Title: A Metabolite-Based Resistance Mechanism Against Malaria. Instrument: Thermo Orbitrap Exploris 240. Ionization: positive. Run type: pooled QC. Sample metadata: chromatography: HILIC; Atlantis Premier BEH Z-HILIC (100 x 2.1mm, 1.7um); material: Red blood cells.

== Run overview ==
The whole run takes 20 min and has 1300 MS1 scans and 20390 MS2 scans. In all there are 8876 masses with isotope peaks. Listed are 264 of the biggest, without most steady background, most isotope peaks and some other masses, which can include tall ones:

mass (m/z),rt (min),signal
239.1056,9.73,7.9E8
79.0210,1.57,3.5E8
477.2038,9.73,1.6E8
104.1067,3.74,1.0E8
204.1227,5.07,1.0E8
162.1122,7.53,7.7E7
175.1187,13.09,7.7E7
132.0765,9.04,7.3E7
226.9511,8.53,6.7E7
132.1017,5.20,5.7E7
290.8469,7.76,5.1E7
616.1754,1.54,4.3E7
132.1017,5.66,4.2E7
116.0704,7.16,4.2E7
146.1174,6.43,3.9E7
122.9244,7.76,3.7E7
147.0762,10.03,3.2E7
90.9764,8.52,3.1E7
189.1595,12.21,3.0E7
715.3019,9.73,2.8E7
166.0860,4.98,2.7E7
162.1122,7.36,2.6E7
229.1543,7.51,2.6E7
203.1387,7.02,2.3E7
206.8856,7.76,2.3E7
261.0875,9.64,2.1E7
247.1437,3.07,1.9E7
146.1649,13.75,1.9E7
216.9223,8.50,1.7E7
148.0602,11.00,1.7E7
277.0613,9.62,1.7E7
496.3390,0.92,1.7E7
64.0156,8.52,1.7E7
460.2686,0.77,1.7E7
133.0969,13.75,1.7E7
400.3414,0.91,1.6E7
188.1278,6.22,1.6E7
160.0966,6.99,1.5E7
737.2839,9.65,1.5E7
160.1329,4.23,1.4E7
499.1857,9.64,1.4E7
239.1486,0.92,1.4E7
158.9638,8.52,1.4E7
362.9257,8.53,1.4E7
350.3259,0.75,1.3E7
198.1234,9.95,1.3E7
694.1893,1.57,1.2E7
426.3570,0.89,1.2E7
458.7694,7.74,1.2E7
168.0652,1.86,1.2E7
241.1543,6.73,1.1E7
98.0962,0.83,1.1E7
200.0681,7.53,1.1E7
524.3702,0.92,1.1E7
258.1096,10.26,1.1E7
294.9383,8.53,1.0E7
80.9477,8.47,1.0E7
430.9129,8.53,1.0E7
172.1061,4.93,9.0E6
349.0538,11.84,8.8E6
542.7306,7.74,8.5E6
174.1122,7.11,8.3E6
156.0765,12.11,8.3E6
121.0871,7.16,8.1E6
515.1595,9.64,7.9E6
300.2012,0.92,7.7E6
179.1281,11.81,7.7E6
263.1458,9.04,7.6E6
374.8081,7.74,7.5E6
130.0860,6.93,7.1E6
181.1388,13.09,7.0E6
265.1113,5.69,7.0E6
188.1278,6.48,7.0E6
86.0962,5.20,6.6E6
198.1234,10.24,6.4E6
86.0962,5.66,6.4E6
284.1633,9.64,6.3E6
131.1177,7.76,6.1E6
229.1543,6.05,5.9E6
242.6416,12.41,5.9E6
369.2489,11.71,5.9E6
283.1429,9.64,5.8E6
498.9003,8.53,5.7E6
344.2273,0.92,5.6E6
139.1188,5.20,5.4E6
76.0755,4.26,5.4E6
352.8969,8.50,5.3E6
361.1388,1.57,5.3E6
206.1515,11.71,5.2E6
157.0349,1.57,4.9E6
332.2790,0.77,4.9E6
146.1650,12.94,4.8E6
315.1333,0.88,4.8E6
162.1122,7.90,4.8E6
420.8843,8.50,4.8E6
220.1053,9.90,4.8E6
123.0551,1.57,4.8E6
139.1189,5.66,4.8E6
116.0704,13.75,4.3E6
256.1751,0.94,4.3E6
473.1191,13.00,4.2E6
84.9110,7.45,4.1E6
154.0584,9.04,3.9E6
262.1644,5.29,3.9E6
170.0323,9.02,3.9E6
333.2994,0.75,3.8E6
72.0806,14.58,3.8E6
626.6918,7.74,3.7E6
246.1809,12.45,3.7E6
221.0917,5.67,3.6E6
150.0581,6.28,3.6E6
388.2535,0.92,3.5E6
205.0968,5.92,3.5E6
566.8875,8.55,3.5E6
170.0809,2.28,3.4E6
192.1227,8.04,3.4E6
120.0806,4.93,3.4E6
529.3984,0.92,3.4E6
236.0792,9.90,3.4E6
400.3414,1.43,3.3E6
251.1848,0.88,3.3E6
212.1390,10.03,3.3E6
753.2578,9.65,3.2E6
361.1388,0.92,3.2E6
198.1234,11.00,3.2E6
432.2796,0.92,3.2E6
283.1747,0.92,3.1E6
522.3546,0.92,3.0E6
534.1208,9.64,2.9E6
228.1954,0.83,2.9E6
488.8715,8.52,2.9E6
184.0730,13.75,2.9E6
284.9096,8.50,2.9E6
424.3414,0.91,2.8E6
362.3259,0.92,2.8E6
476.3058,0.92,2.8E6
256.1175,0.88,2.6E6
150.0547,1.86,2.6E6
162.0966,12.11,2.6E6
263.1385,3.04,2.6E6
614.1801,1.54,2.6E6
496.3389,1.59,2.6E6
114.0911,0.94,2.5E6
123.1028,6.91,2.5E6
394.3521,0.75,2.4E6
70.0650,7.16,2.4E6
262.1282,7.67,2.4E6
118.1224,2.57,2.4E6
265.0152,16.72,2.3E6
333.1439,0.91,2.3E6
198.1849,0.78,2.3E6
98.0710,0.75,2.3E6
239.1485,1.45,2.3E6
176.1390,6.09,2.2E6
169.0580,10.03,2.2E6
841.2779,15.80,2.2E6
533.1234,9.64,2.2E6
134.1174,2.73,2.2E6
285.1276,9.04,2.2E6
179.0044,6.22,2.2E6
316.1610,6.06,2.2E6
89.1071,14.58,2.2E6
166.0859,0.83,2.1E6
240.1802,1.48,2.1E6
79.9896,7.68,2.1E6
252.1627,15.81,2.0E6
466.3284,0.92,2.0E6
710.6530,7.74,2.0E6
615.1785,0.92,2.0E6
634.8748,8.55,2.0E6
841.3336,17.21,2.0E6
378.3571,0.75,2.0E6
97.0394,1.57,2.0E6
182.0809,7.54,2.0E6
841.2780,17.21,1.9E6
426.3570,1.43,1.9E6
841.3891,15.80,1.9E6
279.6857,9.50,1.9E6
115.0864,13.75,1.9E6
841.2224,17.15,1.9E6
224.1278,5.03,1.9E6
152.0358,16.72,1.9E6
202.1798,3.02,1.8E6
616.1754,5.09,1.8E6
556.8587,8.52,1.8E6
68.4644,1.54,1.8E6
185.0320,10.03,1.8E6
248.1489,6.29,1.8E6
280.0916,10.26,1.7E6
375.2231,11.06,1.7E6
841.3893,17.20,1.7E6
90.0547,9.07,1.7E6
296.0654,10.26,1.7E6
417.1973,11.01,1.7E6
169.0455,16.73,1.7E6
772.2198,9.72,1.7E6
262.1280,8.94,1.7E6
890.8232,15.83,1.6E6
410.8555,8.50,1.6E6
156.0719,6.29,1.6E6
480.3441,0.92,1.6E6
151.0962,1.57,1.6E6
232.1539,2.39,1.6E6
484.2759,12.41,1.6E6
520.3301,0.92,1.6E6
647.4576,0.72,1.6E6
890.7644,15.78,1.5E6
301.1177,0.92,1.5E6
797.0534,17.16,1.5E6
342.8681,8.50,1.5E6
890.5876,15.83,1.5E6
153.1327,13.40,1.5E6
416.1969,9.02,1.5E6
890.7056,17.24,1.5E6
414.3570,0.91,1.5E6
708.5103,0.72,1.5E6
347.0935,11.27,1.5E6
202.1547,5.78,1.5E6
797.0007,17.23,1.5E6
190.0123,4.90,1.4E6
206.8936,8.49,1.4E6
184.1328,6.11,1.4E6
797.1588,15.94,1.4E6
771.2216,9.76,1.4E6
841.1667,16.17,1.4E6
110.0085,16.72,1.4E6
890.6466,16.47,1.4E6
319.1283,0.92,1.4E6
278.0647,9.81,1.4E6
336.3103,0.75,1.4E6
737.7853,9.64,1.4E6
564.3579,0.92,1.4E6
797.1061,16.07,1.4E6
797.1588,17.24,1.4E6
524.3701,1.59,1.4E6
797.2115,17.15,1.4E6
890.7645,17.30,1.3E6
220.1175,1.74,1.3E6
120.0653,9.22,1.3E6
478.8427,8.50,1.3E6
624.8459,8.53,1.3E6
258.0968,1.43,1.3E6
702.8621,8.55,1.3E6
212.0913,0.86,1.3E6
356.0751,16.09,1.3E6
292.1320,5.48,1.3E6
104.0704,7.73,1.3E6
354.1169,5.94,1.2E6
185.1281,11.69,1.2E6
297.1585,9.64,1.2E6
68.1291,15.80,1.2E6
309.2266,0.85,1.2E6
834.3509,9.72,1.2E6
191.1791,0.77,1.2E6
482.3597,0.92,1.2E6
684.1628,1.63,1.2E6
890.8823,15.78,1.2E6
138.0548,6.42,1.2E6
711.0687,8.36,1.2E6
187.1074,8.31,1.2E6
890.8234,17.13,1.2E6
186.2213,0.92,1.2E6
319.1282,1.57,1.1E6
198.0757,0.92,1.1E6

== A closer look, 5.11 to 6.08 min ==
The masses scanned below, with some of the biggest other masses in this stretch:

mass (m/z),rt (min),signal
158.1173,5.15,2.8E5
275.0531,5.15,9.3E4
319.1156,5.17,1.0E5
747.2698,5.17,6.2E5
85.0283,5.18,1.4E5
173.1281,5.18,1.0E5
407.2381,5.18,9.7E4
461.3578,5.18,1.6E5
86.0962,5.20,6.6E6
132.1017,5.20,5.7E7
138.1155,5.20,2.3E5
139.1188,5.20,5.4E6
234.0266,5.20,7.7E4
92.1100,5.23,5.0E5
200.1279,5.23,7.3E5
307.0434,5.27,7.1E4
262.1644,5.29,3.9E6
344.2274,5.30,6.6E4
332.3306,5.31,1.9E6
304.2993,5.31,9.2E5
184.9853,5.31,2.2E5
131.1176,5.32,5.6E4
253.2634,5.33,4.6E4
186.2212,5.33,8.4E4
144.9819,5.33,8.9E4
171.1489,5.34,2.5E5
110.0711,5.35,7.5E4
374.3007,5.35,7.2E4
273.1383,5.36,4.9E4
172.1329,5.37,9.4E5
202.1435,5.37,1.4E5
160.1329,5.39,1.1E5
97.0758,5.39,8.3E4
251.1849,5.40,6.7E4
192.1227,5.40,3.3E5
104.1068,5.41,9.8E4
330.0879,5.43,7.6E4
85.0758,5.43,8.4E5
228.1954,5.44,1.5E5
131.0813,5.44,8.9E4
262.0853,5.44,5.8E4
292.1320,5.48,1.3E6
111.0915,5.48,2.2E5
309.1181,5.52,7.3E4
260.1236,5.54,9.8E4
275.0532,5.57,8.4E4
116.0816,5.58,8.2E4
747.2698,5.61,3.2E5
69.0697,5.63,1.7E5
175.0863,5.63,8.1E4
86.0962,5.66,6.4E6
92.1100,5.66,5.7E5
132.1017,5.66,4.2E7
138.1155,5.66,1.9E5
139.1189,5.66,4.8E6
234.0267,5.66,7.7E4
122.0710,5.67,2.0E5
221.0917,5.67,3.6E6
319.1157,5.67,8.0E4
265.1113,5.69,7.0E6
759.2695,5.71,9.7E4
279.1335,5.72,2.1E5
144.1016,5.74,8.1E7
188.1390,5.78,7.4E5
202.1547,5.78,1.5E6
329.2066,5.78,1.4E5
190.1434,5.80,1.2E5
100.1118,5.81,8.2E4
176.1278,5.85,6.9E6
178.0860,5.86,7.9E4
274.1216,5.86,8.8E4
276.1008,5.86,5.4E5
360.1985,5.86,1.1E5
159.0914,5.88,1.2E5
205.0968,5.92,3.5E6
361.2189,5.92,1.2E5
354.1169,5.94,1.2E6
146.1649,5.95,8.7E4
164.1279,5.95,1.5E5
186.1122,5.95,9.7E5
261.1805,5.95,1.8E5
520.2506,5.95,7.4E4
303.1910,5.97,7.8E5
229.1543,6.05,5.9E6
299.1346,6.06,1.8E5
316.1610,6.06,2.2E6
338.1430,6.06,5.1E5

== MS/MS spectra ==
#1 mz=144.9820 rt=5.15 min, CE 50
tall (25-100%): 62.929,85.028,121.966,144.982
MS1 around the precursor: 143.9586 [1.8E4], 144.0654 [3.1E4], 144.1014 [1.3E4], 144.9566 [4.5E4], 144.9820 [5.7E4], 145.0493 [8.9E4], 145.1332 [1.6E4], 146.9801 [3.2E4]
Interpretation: Likely inorganic or metal-containing ion. A better scan would help confirm this. The spectrum may be mixed.

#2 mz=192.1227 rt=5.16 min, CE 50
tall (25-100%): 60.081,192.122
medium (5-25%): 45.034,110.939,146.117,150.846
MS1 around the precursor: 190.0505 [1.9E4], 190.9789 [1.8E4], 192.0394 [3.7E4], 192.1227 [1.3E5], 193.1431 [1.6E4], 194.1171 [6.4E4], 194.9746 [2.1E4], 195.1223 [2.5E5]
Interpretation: Likely formula C8H17NO4 ([M+H]+, ion C8H18NO4+). Class: Carboxylic acids and derivatives.
Peak assignments:
- 45.034 C2H5O+
- 60.081 C3H10N+
- 146.117 C7H16NO2+
- 192.122 precursor

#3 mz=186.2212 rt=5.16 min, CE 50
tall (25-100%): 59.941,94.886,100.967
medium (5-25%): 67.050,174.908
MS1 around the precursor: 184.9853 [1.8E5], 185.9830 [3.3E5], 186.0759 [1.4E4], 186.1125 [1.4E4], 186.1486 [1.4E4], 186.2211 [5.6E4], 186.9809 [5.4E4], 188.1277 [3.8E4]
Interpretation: Best ion formula, uncertain: C12H28N+. Some main peaks are unassigned, so the spectrum may be mixed. The spectrum may be mixed.

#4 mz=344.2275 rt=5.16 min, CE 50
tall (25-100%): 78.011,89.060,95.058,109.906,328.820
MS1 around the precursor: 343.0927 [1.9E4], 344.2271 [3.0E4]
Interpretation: Likely heptaethylene glycol, OCCOCCOCCOCCOCCOCCOCCO (C14H30O8, [M+NH4]+).

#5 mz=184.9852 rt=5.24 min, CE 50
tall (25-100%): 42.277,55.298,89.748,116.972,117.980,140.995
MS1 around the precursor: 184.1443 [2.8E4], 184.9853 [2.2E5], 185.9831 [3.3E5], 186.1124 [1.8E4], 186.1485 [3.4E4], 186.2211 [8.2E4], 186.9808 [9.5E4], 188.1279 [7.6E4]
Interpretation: Likely inorganic or metal-containing ion. A better scan would help confirm this.

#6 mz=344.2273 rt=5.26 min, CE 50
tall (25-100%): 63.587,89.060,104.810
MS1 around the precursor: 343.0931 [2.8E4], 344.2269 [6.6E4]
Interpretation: Best ion formula, uncertain: C14H34NO8+. A better scan would help confirm this. Some main peaks are unassigned, so the spectrum may be mixed.

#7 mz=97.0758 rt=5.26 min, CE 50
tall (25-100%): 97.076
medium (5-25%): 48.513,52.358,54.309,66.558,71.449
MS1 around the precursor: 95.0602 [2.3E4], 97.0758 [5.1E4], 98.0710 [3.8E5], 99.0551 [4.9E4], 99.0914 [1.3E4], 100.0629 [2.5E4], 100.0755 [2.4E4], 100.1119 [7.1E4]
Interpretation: The ion is C5H9N2+. A better scan would help confirm this.

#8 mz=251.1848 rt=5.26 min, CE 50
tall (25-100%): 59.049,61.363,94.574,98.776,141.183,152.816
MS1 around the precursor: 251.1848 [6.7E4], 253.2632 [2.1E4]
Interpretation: Best ion formula, uncertain: C12H27O5+. Some main peaks are unassigned, so the spectrum may be mixed.

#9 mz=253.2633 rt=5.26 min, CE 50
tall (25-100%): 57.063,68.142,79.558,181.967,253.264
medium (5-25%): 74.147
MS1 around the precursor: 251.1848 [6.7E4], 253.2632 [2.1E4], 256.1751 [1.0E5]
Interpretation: Best ion formula, uncertain: C16H33N2+. A better scan would help confirm this. Some main peaks are unassigned, so the spectrum may be mixed.

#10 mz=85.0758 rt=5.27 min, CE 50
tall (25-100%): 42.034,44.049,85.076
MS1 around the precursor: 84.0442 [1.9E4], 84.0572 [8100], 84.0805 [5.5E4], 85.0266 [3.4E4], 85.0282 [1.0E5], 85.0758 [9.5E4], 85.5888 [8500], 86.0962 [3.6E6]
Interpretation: The ion is C4H9N2+.
Peak assignments:
- 42.034 C2H4N+
- 44.049 C2H6N+
- 85.076 precursor

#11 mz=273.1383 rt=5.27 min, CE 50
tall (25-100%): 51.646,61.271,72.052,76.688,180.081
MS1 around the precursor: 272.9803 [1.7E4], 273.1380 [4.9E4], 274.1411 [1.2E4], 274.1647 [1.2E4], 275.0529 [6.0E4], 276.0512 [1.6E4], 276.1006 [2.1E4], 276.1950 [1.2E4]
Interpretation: The ion is C19H17N2+. A better scan would help confirm this. Some main peaks are unassigned, so the spectrum may be mixed.

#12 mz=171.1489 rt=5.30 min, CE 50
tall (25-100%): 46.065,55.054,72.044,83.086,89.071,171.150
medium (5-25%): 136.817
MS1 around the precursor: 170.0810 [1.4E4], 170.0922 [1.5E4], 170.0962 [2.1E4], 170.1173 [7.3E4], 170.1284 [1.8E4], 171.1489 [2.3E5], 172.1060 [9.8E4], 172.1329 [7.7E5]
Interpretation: [M+H]+ of C9H18N2O: 3-Cyclohexyl-1,1-dimethylurea, CN(C)C(=O)NC1CCCCC1. Class: Organic carbonic acids and derivatives.
Possible structures for C9H18N2O [M+H]+ (probability):
- 3-Cyclohexyl-1,1-dimethylurea, CN(C)C(=O)NC1CCCCC1 (92%)
- something else (8%)
Peak assignments:
- 46.065 C2H8N+
- 55.054 C4H7+
- 72.044 C3H6NO+
- 83.086 C6H11+
- 89.071 C3H9N2O+
- 171.150 precursor

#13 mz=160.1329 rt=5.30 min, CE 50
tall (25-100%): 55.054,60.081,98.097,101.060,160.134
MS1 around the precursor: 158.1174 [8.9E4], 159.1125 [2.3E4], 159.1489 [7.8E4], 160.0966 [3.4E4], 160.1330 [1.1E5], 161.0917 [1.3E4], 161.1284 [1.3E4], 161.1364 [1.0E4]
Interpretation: The ion is C8H18NO2+.
Peak assignments:
- 55.054 C4H7+
- 60.081 C3H10N+
- 98.097 C6H12N+
- 101.060 C5H9O2+
- 160.134 precursor

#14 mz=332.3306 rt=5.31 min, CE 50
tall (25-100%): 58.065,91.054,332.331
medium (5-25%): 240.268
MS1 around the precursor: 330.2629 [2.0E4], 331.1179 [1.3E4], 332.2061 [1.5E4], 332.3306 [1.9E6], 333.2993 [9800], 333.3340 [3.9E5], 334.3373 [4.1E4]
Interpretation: The ion is C23H42N+. Class: Benzene and substituted derivatives.
Peak assignments:
- 58.065 C3H8N+
- 91.054 C7H7+
- 240.268 C16H34N+
- 332.331 precursor

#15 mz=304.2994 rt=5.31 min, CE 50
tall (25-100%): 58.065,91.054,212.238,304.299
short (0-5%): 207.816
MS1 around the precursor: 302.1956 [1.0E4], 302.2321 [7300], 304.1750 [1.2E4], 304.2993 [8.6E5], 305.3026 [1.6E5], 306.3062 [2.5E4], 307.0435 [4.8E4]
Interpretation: Benzododecinium, CCCCCCCCCCCC[N+](C)(C)Cc1ccccc1 or a close isomer (C21H38N, [M]+). Class: Benzene and substituted derivatives.
Peak assignments:
- 58.065 C3H8N+
- 91.054 C7H7+
- 212.238 C14H30N+
- 304.299 precursor

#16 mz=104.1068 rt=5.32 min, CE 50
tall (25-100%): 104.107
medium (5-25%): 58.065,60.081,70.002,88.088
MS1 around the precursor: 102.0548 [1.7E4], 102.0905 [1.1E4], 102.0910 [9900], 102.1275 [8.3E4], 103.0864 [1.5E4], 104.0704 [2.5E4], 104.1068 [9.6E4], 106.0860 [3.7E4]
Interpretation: The ion is C5H14NO+. Class: Organonitrogen compounds.
Peak assignments:
- 58.065 C3H8N+
- 60.081 C3H10N+
- 104.107 precursor

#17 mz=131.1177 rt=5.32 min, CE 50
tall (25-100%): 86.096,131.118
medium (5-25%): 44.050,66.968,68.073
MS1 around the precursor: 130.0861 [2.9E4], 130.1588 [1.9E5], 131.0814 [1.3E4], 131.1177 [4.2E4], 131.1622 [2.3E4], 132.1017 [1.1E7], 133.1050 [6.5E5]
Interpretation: Likely formula C6H14N2O ([M+H]+, ion C6H15N2O+). Class: Carboxylic acids and derivatives.
Possible structures for C6H14N2O [M+H]+ (probability):
- 2-(ethylamino)butanamide, CCNC(CC)C(N)=O (10%)
- isoleucinamide, CCC(C)C(N)C(N)=O (6%)
- CC(C)CC(N)C(N)=O (5%)
- something else (79%)
Peak assignments:
- 44.050 C2H6N+
- 86.096 C5H12N+
- 131.118 precursor

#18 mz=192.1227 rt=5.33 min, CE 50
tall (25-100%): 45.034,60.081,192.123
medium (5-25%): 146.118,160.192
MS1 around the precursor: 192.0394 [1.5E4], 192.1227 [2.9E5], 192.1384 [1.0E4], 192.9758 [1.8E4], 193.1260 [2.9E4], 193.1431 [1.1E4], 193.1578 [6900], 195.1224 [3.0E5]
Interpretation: The ion is C8H18NO4+.
Peak assignments:
- 45.034 C2H5O+
- 60.081 C3H10N+
- 146.118 C7H16NO2+
- 192.123 precursor

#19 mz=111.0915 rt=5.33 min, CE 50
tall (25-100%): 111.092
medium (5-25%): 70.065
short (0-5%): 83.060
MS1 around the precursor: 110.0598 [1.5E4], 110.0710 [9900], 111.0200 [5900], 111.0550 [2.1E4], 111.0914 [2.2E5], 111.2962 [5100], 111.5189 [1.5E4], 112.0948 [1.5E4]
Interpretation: The ion is C6H11N2+.
Peak assignments:
- 70.065 C4H8N+
- 83.060 C4H7N2+
- 111.092 precursor

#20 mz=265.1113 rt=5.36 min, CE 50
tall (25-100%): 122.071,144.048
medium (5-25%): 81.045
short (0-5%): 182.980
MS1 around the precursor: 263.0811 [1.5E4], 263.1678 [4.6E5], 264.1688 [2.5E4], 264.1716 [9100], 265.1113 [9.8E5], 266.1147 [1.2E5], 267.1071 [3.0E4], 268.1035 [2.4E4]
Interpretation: The ion is C12H17N4OS+. Class: Diazines.
Peak assignments:
- 81.045 C4H5N2+
- 122.071 C6H8N3+
- 144.048 C6H10NOS+

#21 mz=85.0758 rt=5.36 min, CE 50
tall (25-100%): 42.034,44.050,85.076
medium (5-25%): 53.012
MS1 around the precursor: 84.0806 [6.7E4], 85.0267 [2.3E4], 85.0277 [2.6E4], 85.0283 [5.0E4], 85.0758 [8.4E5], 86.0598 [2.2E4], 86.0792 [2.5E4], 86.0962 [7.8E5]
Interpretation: The ion is C4H9N2+.
Peak assignments:
- 42.034 C2H4N+
- 44.050 C2H6N+
- 85.076 precursor

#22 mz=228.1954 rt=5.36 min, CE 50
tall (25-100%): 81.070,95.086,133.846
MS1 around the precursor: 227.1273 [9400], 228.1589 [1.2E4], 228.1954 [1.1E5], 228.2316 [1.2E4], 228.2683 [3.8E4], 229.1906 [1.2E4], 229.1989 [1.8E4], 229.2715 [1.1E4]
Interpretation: The ion is C13H26NO2+.
Peak assignments:
- 81.070 C6H9+
- 95.086 C7H11+

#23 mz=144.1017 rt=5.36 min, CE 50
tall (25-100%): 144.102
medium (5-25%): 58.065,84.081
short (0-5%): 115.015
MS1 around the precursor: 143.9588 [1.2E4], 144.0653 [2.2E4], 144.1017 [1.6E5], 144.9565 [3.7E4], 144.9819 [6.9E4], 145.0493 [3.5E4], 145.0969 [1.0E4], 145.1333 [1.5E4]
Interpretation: The ion is C7H14NO2+.
Peak assignments:
- 58.065 C3H8N+
- 84.081 C5H10N+
- 144.102 precursor

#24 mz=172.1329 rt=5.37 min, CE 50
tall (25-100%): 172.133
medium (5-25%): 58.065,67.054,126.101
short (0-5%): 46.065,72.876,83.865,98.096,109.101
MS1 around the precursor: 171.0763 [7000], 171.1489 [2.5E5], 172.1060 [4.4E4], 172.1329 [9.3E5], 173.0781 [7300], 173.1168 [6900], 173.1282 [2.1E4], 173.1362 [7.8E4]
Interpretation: The ion is C9H18NO2+.
Peak assignments:
- 46.065 C2H8N+
- 58.065 C3H8N+
- 67.054 C5H7+
- 98.096 C6H12N+
- 109.101 C8H13+
- 172.133 precursor

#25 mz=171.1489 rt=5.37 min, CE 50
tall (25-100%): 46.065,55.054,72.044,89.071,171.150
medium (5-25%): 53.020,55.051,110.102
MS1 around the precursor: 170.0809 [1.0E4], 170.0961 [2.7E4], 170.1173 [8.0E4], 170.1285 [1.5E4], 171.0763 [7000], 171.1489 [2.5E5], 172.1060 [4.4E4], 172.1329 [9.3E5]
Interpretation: Likely formula C9H18N2O ([M+H]+, ion C9H19N2O+). Class: Organic carbonic acids and derivatives.
Possible structures for C9H18N2O [M+H]+ (probability):
- 3-Cyclohexyl-1,1-dimethylurea, CN(C)C(=O)NC1CCCCC1 (30%)
- something else (70%)
Peak assignments:
- 46.065 C2H8N+
- 55.054 C4H7+
- 72.044 C3H6NO+
- 89.071 C3H9N2O+
- 171.150 precursor

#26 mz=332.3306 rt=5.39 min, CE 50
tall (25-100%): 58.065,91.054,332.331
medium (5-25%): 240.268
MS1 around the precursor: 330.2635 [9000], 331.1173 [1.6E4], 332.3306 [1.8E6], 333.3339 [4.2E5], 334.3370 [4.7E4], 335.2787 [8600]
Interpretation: Benzyl-dimethyl-tetradecylammonium, CCCCCCCCCCCCCC[N+](C)(C)Cc1ccccc1 or a close isomer (C23H42N, [M]+). Class: Benzene and substituted derivatives.
Peak assignments:
- 58.065 C3H8N+
- 91.054 C7H7+
- 240.268 C16H34N+
- 332.331 precursor

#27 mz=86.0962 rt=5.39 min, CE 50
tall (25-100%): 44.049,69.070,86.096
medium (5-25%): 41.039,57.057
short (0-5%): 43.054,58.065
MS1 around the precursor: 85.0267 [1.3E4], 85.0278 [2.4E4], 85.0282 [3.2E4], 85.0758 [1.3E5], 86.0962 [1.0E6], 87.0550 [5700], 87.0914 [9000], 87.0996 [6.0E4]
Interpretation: The ion is C5H12N+.
Peak assignments:
- 41.039 C3H5+
- 43.054 C3H7+
- 44.049 C2H6N+
- 58.065 C3H8N+
- 69.070 C5H9+
- 86.096 precursor

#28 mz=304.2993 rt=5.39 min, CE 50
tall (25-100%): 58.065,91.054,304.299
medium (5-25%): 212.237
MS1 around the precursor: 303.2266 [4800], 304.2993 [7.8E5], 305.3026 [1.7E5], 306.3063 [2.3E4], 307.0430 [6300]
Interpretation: Benzododecinium, CCCCCCCCCCCC[N+](C)(C)Cc1ccccc1 or a close isomer (C21H38N, [M]+). Class: Benzene and substituted derivatives.
Peak assignments:
- 58.065 C3H8N+
- 91.054 C7H7+
- 212.237 C14H30N+
- 304.299 precursor

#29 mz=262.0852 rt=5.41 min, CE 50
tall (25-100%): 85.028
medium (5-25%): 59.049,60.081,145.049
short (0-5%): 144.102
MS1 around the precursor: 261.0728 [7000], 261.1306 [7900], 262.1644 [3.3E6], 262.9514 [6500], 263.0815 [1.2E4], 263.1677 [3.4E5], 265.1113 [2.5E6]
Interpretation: Ranked ion formulas (unconfirmed): C9H16N3O4S+, score 0.85; C17H12NO2+, score 0.12. Under C9H16N3O4S+: peaks explained: 145.049 C6H9O4+, 85.028 C4H5O2+, 60.081 C3H10N+, 59.049 C3H7O+. The spectrum may be mixed.

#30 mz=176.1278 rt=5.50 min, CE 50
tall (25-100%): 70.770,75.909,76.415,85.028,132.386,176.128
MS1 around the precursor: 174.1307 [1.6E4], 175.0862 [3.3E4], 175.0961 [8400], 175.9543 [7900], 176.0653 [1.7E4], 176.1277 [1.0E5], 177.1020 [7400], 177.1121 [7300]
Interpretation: The ion is C8H18NO3+. A better scan would help confirm this.

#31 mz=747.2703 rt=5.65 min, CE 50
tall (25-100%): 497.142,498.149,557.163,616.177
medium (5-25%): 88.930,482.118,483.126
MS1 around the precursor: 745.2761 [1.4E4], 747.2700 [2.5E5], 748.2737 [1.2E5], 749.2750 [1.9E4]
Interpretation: Ranked ion formulas (unconfirmed): C34H43N4O15+, score 0.14.

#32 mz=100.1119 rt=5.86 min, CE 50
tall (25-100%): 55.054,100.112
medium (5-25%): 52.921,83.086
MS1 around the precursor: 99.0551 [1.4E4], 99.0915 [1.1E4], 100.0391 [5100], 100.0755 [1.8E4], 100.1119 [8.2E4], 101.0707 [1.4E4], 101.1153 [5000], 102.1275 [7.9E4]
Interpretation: The ion is C6H14N+.
Peak assignments:
- 55.054 C4H7+
- 83.086 C6H11+
- 100.112 precursor

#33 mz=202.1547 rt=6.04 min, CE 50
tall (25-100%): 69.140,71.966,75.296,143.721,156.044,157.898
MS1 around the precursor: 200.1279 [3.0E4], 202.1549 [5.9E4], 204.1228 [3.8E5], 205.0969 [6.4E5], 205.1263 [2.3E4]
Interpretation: Best ion formula, uncertain: C9H20N3O2+. A better scan would help confirm this. Some main peaks are unassigned, so the spectrum may be mixed.

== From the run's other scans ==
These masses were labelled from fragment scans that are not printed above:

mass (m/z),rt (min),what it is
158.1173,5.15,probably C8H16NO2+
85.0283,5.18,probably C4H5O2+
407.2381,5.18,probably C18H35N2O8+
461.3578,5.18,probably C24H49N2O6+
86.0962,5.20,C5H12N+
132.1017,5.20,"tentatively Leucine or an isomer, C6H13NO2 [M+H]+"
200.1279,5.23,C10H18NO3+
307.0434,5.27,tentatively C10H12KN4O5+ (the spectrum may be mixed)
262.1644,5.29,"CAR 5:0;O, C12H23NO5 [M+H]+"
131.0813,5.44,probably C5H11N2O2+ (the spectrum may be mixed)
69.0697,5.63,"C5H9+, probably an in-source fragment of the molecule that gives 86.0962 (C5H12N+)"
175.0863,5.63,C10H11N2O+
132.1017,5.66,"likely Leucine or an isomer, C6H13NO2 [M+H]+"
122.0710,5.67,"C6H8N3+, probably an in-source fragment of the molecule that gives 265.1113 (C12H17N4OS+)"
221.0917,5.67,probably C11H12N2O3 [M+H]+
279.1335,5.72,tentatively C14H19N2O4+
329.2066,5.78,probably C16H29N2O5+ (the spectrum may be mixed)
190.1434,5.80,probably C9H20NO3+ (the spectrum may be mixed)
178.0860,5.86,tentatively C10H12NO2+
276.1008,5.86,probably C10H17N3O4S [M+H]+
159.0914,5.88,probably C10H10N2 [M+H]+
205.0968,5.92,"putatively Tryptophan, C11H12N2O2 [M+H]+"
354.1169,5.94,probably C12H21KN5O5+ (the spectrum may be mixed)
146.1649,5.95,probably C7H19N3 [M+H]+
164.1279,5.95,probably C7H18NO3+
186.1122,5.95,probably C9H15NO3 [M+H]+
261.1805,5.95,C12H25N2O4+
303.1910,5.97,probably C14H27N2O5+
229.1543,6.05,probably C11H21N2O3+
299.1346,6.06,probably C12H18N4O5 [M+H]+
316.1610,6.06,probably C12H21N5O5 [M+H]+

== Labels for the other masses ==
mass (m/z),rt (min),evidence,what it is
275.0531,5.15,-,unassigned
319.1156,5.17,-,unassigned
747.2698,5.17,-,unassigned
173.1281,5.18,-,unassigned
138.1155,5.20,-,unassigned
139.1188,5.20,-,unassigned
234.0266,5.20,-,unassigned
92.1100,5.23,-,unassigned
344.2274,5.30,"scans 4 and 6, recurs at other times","likely heptaethylene glycol, C14H30O8 [M+NH4]+, usually a lab contaminant (perhaps background, or a peak's tail)"
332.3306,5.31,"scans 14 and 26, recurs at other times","Benzyl-dimethyl-tetradecylammonium or an isomer, C23H42N [M]+, usually a lab contaminant (perhaps background, or a peak's tail)"
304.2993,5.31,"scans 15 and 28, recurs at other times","Benzododecinium or an isomer, C21H38N [M]+, usually a lab contaminant (perhaps background, or a peak's tail)"
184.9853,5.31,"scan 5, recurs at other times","probably an inorganic or metal-containing ion (perhaps background, or a peak's tail)"
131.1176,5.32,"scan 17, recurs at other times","probably C6H14N2O [M+H]+ (perhaps background, or a peak's tail)"
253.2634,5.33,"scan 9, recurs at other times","tentatively C16H33N2+ (the spectrum may be mixed) (perhaps background, or a peak's tail)"
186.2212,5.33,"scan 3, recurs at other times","tentatively C12H28N+ (the spectrum may be mixed) (perhaps background, or a peak's tail)"
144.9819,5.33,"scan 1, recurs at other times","probably an inorganic or metal-containing ion (perhaps background, or a peak's tail)"
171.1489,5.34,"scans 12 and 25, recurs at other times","3-Cyclohexyl-1,1-dimethylurea, C9H18N2O [M+H]+ (perhaps background, or a peak's tail)"
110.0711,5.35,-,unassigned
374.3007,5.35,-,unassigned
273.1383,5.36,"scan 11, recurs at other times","probably C19H17N2+ (the spectrum may be mixed) (perhaps background, or a peak's tail)"
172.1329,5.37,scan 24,C9H18NO2+
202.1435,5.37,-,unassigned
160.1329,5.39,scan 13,C8H18NO2+
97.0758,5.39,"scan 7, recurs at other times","probably C5H9N2+ (perhaps background, or a peak's tail)"
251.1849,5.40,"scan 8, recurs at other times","tentatively C12H27O5+ (the spectrum may be mixed) (perhaps background, or a peak's tail)"
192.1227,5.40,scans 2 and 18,probably C8H17NO4 [M+H]+
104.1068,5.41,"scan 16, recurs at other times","C5H14NO+ (perhaps background, or a peak's tail)"
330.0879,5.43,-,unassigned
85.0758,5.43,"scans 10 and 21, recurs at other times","C4H9N2+ (perhaps background, or a peak's tail)"
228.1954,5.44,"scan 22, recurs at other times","C13H26NO2+ (perhaps background, or a peak's tail)"
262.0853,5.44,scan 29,unassigned
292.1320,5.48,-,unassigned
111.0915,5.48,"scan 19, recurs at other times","C6H11N2+ (perhaps background, or a peak's tail)"
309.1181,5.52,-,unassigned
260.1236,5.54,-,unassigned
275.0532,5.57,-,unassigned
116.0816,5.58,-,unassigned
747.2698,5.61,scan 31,unassigned
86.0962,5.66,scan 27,C5H12N+
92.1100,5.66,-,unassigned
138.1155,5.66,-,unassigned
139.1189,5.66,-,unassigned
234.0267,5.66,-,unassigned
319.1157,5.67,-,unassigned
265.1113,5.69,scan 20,C12H17N4OS+
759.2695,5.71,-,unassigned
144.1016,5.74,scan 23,C7H14NO2+
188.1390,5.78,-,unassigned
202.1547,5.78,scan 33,tentatively C9H20N3O2+ (the spectrum may be mixed)
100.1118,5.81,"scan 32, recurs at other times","C6H14N+ (perhaps background, or a peak's tail)"
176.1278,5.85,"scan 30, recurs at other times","probably C8H18NO3+ (perhaps background, or a peak's tail)"
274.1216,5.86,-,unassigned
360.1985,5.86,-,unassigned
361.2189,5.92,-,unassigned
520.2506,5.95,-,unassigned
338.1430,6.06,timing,probably [M+Na]+ of the molecule that gives 316.1610 (C12H21N5O5)

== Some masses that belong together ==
- At 6.06 min, 2 masses probably come from one molecule, C12H21N5O5: 316.1610 [M+H]+ and 338.1430 [M+Na]+.